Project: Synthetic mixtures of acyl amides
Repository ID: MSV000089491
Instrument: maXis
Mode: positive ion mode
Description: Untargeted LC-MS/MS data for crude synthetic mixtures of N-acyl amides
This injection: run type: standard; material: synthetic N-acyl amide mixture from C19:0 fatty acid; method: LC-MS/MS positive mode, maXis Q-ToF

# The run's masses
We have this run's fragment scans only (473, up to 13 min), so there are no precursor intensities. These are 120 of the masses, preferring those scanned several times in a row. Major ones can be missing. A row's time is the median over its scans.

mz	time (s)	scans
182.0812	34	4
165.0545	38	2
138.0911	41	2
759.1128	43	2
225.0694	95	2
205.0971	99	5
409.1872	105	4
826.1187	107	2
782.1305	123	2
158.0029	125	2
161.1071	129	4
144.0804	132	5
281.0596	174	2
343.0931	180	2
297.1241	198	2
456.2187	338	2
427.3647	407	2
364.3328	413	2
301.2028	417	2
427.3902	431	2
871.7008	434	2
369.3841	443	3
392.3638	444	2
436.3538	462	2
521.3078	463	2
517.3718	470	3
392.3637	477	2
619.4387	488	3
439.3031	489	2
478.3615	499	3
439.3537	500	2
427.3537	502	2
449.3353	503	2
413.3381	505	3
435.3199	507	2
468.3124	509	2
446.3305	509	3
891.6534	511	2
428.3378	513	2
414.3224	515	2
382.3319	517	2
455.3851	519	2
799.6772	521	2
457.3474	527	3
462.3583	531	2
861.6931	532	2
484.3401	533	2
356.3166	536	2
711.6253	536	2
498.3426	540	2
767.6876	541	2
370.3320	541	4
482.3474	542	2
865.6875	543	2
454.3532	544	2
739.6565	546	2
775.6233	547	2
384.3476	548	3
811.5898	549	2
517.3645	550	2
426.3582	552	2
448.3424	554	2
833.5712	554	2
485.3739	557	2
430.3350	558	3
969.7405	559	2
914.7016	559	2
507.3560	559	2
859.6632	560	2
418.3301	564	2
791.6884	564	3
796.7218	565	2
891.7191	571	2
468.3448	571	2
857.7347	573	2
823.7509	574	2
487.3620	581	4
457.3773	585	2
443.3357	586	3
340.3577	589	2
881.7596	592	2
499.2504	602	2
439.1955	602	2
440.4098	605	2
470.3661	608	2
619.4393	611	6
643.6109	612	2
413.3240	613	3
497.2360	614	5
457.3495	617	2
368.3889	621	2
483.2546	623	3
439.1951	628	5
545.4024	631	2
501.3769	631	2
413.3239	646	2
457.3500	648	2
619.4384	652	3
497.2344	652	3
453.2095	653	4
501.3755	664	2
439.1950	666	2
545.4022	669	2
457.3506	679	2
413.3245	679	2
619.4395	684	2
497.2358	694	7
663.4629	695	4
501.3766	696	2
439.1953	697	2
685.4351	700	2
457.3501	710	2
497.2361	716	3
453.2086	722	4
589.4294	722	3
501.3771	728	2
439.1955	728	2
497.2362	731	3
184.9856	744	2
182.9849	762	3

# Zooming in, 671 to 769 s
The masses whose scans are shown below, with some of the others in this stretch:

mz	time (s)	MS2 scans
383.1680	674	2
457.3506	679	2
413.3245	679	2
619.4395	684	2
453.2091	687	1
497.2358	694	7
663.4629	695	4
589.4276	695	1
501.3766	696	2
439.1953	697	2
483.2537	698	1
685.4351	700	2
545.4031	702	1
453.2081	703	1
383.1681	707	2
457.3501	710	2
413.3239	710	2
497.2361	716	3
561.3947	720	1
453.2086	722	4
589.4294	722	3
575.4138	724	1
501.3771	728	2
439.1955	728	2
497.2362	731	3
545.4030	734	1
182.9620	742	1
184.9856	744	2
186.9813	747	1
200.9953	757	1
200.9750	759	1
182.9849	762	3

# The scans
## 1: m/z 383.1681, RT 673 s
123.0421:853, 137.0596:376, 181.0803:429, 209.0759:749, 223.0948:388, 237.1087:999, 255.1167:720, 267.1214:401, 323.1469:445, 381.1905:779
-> Neutral losses: C2H4O2 to 323.1469, C6H10O4 to 237.1087.

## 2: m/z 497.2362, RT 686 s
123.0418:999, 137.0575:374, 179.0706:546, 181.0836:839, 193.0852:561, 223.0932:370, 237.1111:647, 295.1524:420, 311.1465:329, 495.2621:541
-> Ion C23H38NaO10+, likely [M+Na]+ of C23H38O10; structure open. This scan alone may not settle the call. (p = 0.85)

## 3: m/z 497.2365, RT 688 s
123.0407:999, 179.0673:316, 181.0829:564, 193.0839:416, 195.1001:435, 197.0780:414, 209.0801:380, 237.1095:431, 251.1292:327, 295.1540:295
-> Ion C23H38NaO10+, likely [M+Na]+ of C23H38O10; structure open. This scan alone may not settle the call. (p = 0.84)

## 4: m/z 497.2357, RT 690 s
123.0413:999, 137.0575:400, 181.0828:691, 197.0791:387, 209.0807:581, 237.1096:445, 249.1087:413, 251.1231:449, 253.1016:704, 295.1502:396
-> Ion C23H38NaO10+, likely [M+Na]+ of C23H38O10; structure open. This scan alone may not settle the call. (p = 0.85)

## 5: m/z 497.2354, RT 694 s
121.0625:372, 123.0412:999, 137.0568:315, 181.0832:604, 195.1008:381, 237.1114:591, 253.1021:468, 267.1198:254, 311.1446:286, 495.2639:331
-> Ion C23H38NaO10+, likely [M+Na]+ of C23H38O10; structure open. This scan alone may not settle the call. (p = 0.81)

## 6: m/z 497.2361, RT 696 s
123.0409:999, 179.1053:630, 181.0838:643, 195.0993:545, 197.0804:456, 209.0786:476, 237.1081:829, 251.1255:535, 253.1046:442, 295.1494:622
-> Ion C23H38NaO10+, likely [M+Na]+ of C23H38O10; structure open. This scan alone may not settle the call. (p = 0.79)

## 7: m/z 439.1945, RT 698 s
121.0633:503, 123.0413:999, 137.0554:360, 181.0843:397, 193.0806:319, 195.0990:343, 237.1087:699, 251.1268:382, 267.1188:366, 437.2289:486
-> Not annotated.

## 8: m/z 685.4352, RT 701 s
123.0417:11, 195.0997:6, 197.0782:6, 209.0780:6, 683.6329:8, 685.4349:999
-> The ion is C42H63NaO4P+. Another ion of the same compound would help confirm this.

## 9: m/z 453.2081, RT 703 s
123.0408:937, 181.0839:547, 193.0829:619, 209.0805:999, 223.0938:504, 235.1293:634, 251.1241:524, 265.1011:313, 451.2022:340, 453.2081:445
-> Ion C21H34NaO9+, likely [M+Na]+ of C21H34O9; structure open. This scan alone may not settle the call. (p = 0.74)

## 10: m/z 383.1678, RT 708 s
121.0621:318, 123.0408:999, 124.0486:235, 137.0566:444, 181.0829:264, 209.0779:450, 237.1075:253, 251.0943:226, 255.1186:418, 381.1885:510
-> Assigned product ions: 209.0779 C9H14NaO4+, 137.0566 C6H10NaO2+, 123.0408 C5H8NaO2+. Ion C17H28NaO8+, likely [M+Na]+ of C17H28O8; structure open. (p = 0.84)

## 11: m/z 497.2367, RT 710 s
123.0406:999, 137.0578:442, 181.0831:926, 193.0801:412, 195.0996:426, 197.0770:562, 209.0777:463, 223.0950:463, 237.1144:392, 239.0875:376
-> Ion C23H38NaO10+, likely [M+Na]+ of C23H38O10; structure open. This scan alone may not settle the call. (p = 0.84)

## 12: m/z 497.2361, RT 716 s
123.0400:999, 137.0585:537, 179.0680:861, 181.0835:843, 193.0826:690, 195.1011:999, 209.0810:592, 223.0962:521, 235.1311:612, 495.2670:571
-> Ion C23H38NaO10+, likely [M+Na]+ of C23H38O10; structure open. This scan alone may not settle the call. (p = 0.84)

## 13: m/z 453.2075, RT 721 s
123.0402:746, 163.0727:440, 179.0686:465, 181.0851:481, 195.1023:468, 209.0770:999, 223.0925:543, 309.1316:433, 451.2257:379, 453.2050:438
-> Tentative composition C21H34NaO9+. This scan alone may not settle the call. (p = 0.75)

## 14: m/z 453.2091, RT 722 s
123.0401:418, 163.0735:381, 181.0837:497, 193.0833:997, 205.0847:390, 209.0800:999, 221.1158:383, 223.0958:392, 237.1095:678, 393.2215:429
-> Tentative composition C21H34NaO9+. This scan alone may not settle the call. (p = 0.78)

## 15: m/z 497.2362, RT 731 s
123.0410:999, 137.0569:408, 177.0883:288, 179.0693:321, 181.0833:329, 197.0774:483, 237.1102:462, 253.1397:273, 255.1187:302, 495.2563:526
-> Ion C23H38NaO10+, likely [M+Na]+ of C23H38O10; structure open. This scan alone may not settle the call. (p = 0.87)

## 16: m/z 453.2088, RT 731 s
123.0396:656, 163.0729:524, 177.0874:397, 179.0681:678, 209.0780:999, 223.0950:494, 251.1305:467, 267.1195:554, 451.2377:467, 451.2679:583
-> Tentative composition C21H34NaO9+. This scan alone may not settle the call. (p = 0.75)

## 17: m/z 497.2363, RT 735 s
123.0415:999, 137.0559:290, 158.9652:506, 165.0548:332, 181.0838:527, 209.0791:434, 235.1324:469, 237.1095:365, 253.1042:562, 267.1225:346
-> Ion C23H38NaO10+, likely [M+Na]+ of C23H38O10; structure open. This scan alone may not settle the call. (p = 0.87)

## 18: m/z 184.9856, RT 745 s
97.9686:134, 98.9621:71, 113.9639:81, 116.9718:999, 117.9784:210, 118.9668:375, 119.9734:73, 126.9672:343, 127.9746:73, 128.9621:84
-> Likely inorganic or metal-containing ion. (p = 0.80)

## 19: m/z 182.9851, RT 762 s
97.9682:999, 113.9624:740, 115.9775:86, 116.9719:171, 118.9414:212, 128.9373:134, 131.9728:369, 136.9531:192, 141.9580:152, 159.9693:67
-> Likely inorganic or metal-containing ion. (p = 0.80)

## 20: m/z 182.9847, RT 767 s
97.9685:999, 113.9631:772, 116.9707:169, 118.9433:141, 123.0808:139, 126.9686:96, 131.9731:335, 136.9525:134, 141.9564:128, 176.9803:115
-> Likely inorganic or metal-containing ion. (p = 0.80)

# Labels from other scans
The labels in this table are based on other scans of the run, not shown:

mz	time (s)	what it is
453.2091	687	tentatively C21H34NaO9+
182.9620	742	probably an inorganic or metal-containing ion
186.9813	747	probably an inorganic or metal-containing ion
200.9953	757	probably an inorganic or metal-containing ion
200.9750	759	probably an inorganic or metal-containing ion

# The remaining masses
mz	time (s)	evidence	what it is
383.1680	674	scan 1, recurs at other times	not assigned (perhaps background, or a peak's tail)
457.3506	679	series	likely a PEG-type polymer or detergent, in a series with steps of C2H4O
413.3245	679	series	likely a PEG-type polymer or detergent, in a series with steps of C2H4O
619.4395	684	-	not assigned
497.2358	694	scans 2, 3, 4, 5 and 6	probably C23H38O10 [M+Na]+
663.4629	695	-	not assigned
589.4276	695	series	likely a PEG-type polymer or detergent, in a series with steps of C2H4O
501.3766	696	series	likely a PEG-type polymer or detergent, in a series with steps of C2H4O
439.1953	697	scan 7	not assigned
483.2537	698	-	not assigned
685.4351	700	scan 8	probably C42H63NaO4P+
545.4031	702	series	likely a PEG-type polymer or detergent, in a series with steps of C2H4O
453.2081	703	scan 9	probably C21H34O9 [M+Na]+
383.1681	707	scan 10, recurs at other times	probably C17H28O8 [M+Na]+ (perhaps background, or a peak's tail)
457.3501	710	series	likely a PEG-type polymer or detergent, in a series with steps of C2H4O
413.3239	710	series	likely a PEG-type polymer or detergent, in a series with steps of C2H4O
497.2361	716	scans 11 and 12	probably C23H38O10 [M+Na]+
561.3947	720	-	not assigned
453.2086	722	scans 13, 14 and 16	tentatively C21H34NaO9+
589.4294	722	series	likely a PEG-type polymer or detergent, in a series with steps of C2H4O
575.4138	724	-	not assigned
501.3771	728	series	likely a PEG-type polymer or detergent, in a series with steps of C2H4O
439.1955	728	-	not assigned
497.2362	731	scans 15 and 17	probably C23H38O10 [M+Na]+
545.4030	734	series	likely a PEG-type polymer or detergent, in a series with steps of C2H4O
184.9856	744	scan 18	probably an inorganic or metal-containing ion
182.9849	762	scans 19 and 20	probably an inorganic or metal-containing ion